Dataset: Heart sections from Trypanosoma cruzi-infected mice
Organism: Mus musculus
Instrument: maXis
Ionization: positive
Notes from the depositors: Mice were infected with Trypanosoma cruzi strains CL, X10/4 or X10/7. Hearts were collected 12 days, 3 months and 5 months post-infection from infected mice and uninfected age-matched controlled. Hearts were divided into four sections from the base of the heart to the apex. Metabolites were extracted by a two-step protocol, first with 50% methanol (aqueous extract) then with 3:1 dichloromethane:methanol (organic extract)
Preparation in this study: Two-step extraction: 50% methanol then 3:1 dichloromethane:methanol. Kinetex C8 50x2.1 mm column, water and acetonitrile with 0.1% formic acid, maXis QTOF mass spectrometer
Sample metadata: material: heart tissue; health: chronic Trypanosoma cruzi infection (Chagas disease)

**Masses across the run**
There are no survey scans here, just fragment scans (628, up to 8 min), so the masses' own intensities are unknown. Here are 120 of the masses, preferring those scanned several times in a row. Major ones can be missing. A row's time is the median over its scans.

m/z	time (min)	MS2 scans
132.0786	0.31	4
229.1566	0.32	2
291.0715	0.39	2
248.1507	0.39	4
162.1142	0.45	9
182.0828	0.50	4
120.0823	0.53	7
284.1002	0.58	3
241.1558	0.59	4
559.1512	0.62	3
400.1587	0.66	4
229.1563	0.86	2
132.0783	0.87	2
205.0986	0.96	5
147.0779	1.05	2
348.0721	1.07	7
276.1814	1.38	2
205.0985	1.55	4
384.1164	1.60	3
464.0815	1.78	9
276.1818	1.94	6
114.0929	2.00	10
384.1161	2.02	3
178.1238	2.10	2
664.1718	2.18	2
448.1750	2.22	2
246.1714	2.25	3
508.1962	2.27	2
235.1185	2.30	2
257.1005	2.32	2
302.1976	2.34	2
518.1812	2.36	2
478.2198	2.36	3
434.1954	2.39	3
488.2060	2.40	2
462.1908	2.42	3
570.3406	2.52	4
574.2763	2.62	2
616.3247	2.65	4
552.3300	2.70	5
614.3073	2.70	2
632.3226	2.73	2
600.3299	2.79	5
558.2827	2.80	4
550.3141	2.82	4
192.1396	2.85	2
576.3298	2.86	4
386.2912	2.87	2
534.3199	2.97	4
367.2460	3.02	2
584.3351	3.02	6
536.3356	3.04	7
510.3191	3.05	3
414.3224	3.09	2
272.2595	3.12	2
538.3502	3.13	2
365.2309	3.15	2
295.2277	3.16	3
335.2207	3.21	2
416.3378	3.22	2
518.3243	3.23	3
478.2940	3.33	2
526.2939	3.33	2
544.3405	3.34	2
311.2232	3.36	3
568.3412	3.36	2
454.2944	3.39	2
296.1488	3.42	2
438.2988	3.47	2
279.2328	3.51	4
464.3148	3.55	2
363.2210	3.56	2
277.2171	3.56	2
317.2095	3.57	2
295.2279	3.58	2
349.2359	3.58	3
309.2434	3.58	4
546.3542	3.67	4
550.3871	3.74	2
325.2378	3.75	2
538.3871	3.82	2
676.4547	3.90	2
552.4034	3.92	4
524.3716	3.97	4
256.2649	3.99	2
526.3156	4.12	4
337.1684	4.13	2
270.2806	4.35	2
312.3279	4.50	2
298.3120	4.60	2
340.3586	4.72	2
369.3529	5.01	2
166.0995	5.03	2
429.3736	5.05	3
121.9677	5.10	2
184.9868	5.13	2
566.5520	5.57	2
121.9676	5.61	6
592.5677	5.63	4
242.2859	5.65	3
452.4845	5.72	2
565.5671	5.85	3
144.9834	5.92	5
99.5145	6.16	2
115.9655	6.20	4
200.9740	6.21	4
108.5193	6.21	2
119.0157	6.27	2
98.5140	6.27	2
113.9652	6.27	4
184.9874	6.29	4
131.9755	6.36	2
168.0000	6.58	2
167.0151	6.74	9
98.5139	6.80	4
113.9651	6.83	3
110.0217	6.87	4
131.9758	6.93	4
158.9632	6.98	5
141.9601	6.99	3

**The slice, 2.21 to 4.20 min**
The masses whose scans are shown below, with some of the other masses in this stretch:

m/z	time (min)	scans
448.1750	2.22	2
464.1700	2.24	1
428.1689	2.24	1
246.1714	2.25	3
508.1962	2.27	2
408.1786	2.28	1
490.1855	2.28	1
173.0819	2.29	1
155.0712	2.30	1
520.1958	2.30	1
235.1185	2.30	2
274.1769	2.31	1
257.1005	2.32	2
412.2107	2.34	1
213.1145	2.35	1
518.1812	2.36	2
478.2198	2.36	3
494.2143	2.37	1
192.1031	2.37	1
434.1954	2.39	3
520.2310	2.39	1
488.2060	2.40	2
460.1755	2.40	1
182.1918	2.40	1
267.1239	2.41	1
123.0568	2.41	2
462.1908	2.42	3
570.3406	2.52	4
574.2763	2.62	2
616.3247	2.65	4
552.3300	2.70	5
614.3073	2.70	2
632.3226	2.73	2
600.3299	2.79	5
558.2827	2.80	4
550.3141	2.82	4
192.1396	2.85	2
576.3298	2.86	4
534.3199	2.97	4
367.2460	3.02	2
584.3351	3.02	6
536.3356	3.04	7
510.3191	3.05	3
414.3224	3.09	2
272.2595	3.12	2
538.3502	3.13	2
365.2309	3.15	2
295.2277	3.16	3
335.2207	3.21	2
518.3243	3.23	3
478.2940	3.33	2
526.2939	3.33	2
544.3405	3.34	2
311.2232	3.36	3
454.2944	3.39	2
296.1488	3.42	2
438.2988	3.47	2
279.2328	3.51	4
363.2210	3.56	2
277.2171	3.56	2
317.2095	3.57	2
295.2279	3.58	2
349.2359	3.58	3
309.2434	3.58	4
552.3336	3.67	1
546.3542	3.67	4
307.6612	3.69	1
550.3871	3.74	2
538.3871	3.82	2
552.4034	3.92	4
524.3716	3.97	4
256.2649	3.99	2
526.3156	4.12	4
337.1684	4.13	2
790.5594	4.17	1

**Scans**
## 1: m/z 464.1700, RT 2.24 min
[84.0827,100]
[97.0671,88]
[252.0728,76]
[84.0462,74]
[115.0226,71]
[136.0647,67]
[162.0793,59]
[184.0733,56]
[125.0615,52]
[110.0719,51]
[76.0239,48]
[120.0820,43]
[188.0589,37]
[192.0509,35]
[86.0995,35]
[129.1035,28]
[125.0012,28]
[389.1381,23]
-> Fragments with one fitting formula: 120.0820 C8H10N+, 97.0671 C6H9O+, 84.0827 C5H10N+, 84.0462 C4H6NO+. Commonly read as 120.0820 (phenylalanine immonium), 84.0827 (lysine or pipecolate immonium), 84.0462 (glutamate or glutamine fragment), though other structures fit. Formula candidates: C18H30N3O9S+ 0.09. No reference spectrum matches.

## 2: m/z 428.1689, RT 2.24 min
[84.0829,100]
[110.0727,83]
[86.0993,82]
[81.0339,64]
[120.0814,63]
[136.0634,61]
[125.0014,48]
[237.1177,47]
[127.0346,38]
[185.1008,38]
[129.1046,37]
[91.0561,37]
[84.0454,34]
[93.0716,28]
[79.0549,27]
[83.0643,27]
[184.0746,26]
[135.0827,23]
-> Fragments with one fitting formula: 135.0827 C9H11O+, 129.1046 C6H13N2O+, 93.0716 C7H9+, 91.0561 C7H7+, 84.0829 C5H10N+, 84.0454 C4H6NO+, 79.0549 C6H7+. Commonly read as 91.0561 (benzyl or tropylium), 84.0829 (lysine or pipecolate immonium), 84.0454 (glutamate or glutamine fragment), though other structures fit. Formula: undetermined. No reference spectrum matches.

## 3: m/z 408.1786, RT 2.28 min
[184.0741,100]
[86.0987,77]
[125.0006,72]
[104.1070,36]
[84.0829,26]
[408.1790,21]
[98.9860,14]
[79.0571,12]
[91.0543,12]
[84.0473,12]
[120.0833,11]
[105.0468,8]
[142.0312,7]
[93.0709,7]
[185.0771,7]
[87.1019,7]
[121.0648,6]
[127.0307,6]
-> Tentative composition C17H31NO8P+. (p = 0.70).
Peaks:
408.1790 C17H31NO8P+ (precursor)
184.0741 C5H15NO4P+
125.0006 C2H6O4P+
121.0648 C8H9O+
120.0833 C8H10N+
104.1070 C5H14NO+
98.9860 H4O4P+
93.0709 C7H9+
91.0543 C7H7+
86.0987 C5H12N+
84.0829 C5H10N+

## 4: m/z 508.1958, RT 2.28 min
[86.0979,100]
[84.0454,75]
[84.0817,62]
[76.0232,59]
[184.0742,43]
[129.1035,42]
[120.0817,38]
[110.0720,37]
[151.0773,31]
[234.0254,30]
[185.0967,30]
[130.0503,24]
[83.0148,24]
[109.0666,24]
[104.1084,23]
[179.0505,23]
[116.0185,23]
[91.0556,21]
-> Fragments with one fitting formula: 104.1084 C5H14NO+, 91.0556 C7H7+, 86.0979 C5H12N+, 84.0817 C5H10N+, 84.0454 C4H6NO+, 83.0148 C4H3O2+. Commonly read as 104.1084 (choline), 91.0556 (benzyl or tropylium), 84.0817 (lysine or pipecolate immonium), though other structures fit. Formula candidates: C20H34N3O10S+ 0.10. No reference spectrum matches.

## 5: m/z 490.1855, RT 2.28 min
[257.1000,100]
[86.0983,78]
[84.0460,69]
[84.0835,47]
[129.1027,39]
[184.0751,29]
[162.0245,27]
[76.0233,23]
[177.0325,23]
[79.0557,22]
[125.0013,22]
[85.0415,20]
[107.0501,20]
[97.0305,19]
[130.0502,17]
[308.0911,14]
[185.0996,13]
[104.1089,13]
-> Fragments with one fitting formula: 104.1089 C5H14NO+, 97.0305 C5H5O2+, 86.0983 C5H12N+, 85.0415 C3H5N2O+, 84.0460 C4H6NO+, 79.0557 C6H7+. Commonly read as 84.0460 (glutamate or glutamine fragment), though other structures fit. Formula: undetermined. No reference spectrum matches.

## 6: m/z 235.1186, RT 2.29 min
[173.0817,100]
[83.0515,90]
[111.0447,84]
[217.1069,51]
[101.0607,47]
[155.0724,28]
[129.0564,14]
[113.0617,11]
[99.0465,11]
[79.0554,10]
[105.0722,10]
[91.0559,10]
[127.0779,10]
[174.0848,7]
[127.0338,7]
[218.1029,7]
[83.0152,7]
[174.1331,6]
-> Tentatively bis(2-hydroxyethyl) hexanedioate, O=C(CCCCC(=O)OCCO)OCCO (C10H18O6, [M+H]+). (p = 0.68). Class: Fatty Acyls.
Structure candidates for C10H18O6 [M+H]+, most likely first:
bis(2-hydroxyethyl) hexanedioate, O=C(CCCCC(=O)OCCO)OCCO: 0.68
none of these: 0.32
Peaks:
173.0817 C8H13O4+ (C2H6O2 lost)
155.0724 C8H11O3+
129.0564 C6H9O3+
127.0779 C7H11O2+
113.0617 C6H9O2+
111.0447 C6H7O2+
105.0722 C8H9+
101.0607 C5H9O2+
91.0559 C7H7+
79.0554 C6H7+

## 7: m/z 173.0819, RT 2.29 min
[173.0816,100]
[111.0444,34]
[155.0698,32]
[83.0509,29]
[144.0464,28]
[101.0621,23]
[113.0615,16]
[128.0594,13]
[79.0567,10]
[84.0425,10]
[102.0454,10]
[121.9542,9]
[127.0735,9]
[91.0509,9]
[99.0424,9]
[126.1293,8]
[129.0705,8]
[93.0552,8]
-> Tentative composition C8H13O4+. May be an in-source fragment.

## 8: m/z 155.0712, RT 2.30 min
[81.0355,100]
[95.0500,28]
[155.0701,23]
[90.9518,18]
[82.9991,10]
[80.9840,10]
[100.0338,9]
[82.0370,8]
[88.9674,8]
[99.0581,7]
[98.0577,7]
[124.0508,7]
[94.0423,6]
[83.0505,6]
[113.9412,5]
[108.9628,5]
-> Likely formula C8H10O3 ([M+H]+, ion C8H11O3+). A better scan would help confirm this. (p = 0.73).
Structure candidates for C8H10O3 [M+H]+, most likely first:
methyl 3-(furan-2-yl)propanoate, COC(=O)CCc1ccco1: 0.30
none of these: 0.70
Peaks:
95.0500 C6H7O+ (C2H4O2 lost)
83.0505 C5H7O+ (C3H4O2 lost)
81.0355 C5H5O+ (C3H6O2 lost)

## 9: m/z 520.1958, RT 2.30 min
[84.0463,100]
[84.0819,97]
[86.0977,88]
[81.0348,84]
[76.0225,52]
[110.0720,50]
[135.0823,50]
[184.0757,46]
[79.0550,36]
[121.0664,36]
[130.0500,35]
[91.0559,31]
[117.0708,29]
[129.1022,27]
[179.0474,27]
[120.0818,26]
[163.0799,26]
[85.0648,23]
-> Fragments with one fitting formula: 120.0818 C8H10N+, 117.0708 C9H9+, 91.0559 C7H7+, 86.0977 C5H12N+, 84.0819 C5H10N+, 84.0463 C4H6NO+, 79.0550 C6H7+. Commonly read as 120.0818 (phenylalanine immonium), 91.0559 (benzyl or tropylium), 84.0819 (lysine or pipecolate immonium), though other structures fit. Formula: undetermined. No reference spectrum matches.

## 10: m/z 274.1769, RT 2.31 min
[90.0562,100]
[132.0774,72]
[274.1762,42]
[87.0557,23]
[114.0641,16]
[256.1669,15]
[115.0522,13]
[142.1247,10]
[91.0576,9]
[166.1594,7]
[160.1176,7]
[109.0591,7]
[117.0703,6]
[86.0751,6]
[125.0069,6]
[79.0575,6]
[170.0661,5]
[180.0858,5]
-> Tentative composition C12H24N3O4+. (p = 0.81). Class: Carboxylic acids and derivatives. A better scan would help confirm this.
Peaks:
274.1762 C12H24N3O4+ (precursor)
256.1669 C12H22N3O3+ (H2O lost)
142.1247 C8H16NO+
132.0774 C4H10N3O2+
117.0703 C9H9+
115.0522 C4H7N2O2+
90.0562 C3H8NO2+
87.0557 C3H7N2O+

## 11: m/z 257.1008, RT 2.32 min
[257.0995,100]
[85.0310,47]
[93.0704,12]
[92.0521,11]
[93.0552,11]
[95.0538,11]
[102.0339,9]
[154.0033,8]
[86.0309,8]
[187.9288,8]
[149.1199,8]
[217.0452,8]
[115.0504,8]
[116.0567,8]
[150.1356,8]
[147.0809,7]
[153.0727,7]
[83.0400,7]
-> Elutes with scan 6, and the two masses fit one molecule, C10H18O6, as [M+H]+ there and [M+Na]+ here. From this scan alone: Fragments with one fitting formula: 115.0504 C4H7N2O2+, 93.0552 C3H9O3+. Formula: undetermined. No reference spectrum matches.

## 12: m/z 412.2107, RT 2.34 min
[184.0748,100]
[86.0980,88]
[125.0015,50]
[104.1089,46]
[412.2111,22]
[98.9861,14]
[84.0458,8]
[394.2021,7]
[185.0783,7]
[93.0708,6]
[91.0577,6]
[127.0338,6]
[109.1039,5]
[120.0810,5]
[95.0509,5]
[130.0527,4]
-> Tentatively the lipid LPC 9:1;O (C17H34NO8P, [M+H]+). (p = 0.72).
Peaks:
412.2111 C17H35NO8P+ (precursor)
394.2021 C17H33NO7P+ (H2O lost)
184.0748 C5H15NO4P+
125.0015 C2H6O4P+
120.0810 C8H10N+
104.1089 C5H14NO+
98.9861 H4O4P+
95.0509 C6H7O+
93.0708 C7H9+
86.0980 C5H12N+
84.0458 C4H6NO+

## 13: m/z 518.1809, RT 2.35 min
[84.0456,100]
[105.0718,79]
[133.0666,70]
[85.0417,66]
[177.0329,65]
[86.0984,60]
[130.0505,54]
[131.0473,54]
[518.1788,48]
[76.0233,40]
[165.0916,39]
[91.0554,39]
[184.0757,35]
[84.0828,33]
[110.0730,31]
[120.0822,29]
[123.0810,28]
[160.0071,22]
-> Fragments with one fitting formula: 120.0822 C8H10N+, 105.0718 C8H9+, 91.0554 C7H7+, 86.0984 C5H12N+, 85.0417 C3H5N2O+, 84.0828 C5H10N+, 84.0456 C4H6NO+. Commonly read as 120.0822 (phenylalanine immonium), 91.0554 (benzyl or tropylium), 84.0828 (lysine or pipecolate immonium), though other structures fit. Formula: undetermined. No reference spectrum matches.

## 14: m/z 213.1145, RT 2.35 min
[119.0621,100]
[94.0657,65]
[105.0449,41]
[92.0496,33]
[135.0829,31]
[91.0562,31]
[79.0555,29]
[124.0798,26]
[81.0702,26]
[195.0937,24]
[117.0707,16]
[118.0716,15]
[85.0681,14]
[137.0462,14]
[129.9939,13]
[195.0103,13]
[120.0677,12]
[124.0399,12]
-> Tentative composition C12H13N4+. (p = 0.66).
Structure candidates for C12H12N4 [M+H]+, most likely first:
4,4'-diaminoazobenzene, Nc1ccc(N=Nc2ccc(N)cc2)cc1: 0.25
none of these: 0.75
Peaks:
119.0621 C7H7N2+ (C5H6N2 lost)
117.0707 C9H9+ (C3H4N4 lost)
105.0449 C6H5N2+
94.0657 C6H8N+
92.0496 C6H6N+
91.0562 C7H7+
81.0702 C6H9+
79.0555 C6H7+

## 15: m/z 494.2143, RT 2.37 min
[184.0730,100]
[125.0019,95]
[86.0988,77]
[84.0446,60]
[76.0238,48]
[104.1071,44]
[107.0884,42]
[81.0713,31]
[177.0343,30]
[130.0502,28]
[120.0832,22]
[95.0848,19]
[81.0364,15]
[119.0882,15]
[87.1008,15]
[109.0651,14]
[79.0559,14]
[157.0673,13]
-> Fragments with one fitting formula: 120.0832 C8H10N+, 104.1071 C5H14NO+, 81.0713 C6H9+, 79.0559 C6H7+. Commonly read as 120.0832 (phenylalanine immonium), 104.1071 (choline), though other structures fit. Formula: undetermined. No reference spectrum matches.

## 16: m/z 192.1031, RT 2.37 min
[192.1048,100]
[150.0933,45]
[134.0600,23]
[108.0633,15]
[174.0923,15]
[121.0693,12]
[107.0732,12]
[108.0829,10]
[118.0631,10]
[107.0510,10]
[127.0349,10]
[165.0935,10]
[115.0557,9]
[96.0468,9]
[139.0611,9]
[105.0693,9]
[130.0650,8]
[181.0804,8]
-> Composition C11H14NO2+; not identified further.

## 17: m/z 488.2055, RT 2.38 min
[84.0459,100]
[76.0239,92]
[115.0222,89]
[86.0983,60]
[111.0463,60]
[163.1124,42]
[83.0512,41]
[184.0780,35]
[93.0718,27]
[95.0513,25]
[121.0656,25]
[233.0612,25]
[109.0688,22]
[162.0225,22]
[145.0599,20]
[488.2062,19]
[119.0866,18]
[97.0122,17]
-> Fragments with one fitting formula: 119.0866 C9H11+, 111.0463 C6H7O2+, 95.0513 C6H7O+, 93.0718 C7H9+, 86.0983 C5H12N+, 84.0459 C4H6NO+, 83.0512 C5H7O+. Commonly read as 86.0983 (leucine or isoleucine immonium), 84.0459 (glutamate or glutamine fragment), though other structures fit. Formula: undetermined. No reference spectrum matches.

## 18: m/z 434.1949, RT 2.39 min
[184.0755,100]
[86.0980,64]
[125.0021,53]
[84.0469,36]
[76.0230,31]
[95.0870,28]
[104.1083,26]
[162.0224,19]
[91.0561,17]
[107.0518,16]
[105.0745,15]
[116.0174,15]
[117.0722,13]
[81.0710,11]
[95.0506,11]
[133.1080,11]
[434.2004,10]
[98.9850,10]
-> Elutes with scan 12, and the two masses fit one molecule, C17H34NO8P, as [M+H]+ there and [M+Na]+ here. Going by this scan only: Fragments with one fitting formula: 117.0722 C9H9+, 104.1083 C5H14NO+, 95.0870 C7H11+, 91.0561 C7H7+, 86.0980 C5H12N+, 81.0710 C6H9+. Commonly read as 104.1083 (choline), 91.0561 (benzyl or tropylium), though other structures fit. Formula candidates: C18H32N3O7S+ 0.16. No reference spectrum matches.

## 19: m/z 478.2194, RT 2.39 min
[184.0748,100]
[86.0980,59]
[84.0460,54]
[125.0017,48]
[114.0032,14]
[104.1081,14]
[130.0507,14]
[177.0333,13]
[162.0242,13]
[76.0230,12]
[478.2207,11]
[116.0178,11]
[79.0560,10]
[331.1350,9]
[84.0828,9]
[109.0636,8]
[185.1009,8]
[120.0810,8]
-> Fragments with one fitting formula: 104.1081 C5H14NO+, 86.0980 C5H12N+, 84.0828 C5H10N+, 84.0460 C4H6NO+, 79.0560 C6H7+. Commonly read as 84.0460 (glutamate or glutamine fragment), though other structures fit. Formula: undetermined. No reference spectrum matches.

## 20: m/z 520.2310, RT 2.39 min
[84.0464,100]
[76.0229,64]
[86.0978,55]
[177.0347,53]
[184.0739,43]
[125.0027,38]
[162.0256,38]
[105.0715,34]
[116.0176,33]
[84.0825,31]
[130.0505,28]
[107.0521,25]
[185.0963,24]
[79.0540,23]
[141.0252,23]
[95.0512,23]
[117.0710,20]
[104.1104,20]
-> Fragments with one fitting formula: 117.0710 C9H9+, 105.0715 C8H9+, 95.0512 C6H7O+, 86.0978 C5H12N+, 84.0825 C5H10N+, 84.0464 C4H6NO+. Commonly read as 84.0825 (lysine or pipecolate immonium), 84.0464 (glutamate or glutamine fragment), though other structures fit. Formula: undetermined. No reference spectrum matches.

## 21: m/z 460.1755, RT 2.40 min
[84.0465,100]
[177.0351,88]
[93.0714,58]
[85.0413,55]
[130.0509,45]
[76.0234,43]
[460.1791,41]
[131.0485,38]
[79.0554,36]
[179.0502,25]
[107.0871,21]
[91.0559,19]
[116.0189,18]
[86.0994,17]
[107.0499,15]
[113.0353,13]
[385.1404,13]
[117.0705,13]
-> Tentative composition C19H30N3O8S+. (p = 0.61).
Structure candidates for C19H29N3O8S [M+H]+, most likely first:
CCC=CC=CC(CC(=O)O)SCC(NC(=O)CCC(N)C(=O)O)C(=O)NCC(=O)O (in silico): 0.10
none of these: 0.90
Peaks:
460.1791 C19H30N3O8S+ (precursor)
130.0509 C5H8NO3+
117.0705 C9H9+
116.0189 C4H6NOS+
113.0353 C4H5N2O2+
107.0871 C8H11+
107.0499 C7H7O+
93.0714 C7H9+
91.0559 C7H7+
85.0413 C3H5N2O+
84.0465 C4H6NO+
79.0554 C6H7+
76.0234 C2H6NS+

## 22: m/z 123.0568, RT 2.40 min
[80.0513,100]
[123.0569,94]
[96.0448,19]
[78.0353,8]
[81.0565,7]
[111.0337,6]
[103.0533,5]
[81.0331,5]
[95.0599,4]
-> Neutral losses: HNCO to 80.0513. Fragments with one fitting formula: 80.0513 C5H6N+, 78.0353 C5H4N+. Formula: undetermined. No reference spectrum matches.

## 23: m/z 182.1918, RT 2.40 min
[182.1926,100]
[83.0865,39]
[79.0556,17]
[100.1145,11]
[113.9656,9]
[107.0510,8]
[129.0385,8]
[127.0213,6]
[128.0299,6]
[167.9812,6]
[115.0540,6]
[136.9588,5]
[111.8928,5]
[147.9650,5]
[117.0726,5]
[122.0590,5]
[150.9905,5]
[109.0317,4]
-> Tentative composition C12H24N+. A better scan would help confirm this.

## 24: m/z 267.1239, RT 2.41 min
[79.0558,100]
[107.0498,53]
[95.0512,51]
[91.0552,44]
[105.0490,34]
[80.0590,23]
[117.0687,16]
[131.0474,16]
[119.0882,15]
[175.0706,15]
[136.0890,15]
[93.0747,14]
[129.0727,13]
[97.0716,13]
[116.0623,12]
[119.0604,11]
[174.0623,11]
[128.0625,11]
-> Tentative composition C14H19O5+. (p = 0.60).
Peaks:
107.0498 C7H7O+
95.0512 C6H7O+
91.0552 C7H7+
79.0558 C6H7+

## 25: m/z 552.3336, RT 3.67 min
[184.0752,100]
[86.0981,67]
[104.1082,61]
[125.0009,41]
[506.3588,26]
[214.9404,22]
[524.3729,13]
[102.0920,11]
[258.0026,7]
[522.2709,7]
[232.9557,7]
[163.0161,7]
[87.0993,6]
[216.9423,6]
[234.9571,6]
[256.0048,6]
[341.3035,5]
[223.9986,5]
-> Tentatively the lipid PC 18:1;O (C26H50NO9P, [M+H]+). (p = 0.69).
Peaks:
258.0026 C5H9NO9P+
184.0752 C5H15NO4P+
163.0161 C5H8O4P+
125.0009 C2H6O4P+
104.1082 C5H14NO+
102.0920 C5H12NO+
86.0981 C5H12N+

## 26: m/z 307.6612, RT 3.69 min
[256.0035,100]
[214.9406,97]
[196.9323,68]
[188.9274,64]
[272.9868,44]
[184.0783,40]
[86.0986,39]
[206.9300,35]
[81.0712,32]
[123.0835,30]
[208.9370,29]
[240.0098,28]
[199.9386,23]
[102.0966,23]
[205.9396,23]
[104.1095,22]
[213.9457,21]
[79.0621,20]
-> Fragments with one fitting formula: 86.0986 C5H12N+, 81.0712 C6H9+. Commonly read as 86.0986 (leucine or isoleucine immonium), though other structures fit. Formula: undetermined. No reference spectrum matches.

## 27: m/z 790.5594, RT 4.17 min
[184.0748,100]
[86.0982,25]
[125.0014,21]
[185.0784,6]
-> Tentatively the lipid PC 34:2;O2 (C42H80NO10P, [M+H]+). (p = 0.63).
Peaks:
184.0748 C5H15NO4P+
125.0014 C2H6O4P+
86.0982 C5H12N+

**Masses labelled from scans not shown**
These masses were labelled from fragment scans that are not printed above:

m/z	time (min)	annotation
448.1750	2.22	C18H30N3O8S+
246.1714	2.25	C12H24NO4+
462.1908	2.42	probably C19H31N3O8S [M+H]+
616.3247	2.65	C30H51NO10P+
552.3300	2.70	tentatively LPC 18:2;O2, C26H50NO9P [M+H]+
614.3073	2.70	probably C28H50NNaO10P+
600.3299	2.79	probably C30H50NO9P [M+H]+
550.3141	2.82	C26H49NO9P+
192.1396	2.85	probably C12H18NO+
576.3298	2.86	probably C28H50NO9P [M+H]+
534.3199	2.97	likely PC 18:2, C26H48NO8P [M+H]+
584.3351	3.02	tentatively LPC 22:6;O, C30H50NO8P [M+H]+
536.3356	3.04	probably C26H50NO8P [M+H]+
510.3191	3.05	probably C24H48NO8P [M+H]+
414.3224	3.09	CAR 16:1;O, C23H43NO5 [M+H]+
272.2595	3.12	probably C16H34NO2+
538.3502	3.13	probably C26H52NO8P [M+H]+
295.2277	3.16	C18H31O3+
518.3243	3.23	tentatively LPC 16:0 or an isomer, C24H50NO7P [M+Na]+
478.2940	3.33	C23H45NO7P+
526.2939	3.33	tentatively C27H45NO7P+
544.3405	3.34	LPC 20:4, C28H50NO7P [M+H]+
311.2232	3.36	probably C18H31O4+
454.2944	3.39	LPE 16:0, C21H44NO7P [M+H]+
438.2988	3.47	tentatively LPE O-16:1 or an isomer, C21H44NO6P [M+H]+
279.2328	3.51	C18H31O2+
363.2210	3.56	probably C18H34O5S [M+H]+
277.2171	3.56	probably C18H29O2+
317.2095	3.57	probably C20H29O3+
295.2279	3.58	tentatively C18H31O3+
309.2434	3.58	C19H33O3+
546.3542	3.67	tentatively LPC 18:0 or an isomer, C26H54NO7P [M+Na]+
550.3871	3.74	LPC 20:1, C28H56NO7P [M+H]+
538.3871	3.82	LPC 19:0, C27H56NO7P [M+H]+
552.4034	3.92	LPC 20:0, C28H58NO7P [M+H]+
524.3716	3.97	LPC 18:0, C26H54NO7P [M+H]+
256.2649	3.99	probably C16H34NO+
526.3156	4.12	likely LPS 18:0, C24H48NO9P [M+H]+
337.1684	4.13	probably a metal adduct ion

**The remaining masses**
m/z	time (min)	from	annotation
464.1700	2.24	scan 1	unlabelled
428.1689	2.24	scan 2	unlabelled
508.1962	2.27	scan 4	unlabelled
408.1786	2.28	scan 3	tentatively C17H31NO8P+
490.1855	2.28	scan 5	unlabelled
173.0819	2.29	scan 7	tentatively C8H13O4+
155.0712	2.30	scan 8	probably C8H10O3 [M+H]+
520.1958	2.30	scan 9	unlabelled
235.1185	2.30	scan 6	tentatively bis(2-hydroxyethyl) hexanedioate, C10H18O6 [M+H]+, usually a lab contaminant
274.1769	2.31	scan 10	tentatively C12H24N3O4+
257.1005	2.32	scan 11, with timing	probably [M+Na]+ of the molecule that gives 235.1185 (tentatively bis(2-hydroxyethyl) hexanedioate), usually a lab contaminant
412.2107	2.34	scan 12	tentatively LPC 9:1;O, C17H34NO8P [M+H]+
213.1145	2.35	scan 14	tentatively C12H13N4+
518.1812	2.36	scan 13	unlabelled
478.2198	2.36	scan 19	unlabelled
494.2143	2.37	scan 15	unlabelled
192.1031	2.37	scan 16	probably C11H14NO2+
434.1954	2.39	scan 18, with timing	probably [M+Na]+ of the molecule that gives 412.2107 (tentatively LPC 9:1;O)
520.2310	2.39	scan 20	unlabelled
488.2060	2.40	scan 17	unlabelled
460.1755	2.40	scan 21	tentatively C19H30N3O8S+
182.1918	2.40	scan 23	tentatively C12H24N+
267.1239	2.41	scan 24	tentatively C14H19O5+
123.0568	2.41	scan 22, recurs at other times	unlabelled (perhaps background, or a peak's tail)
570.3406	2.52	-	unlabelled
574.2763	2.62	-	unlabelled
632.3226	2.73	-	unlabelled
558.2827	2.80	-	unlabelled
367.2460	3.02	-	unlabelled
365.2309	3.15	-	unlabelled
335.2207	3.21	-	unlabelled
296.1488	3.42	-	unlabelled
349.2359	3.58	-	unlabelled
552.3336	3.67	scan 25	tentatively PC 18:1;O, C26H50NO9P [M+H]+
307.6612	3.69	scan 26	unlabelled
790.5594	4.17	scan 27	tentatively PC 34:2;O2, C42H80NO10P [M+H]+

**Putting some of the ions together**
- At 2.30 min, 2 masses probably come from one molecule, tentatively bis(2-hydroxyethyl) hexanedioate (C10H18O6), usually a lab contaminant: 235.1185 [M+H]+ and 257.1005 [M+Na]+.
- At 2.34 min, 2 masses probably come from one molecule, tentatively LPC 9:1;O (C17H34NO8P): 412.2107 [M+H]+ and 434.1954 [M+Na]+.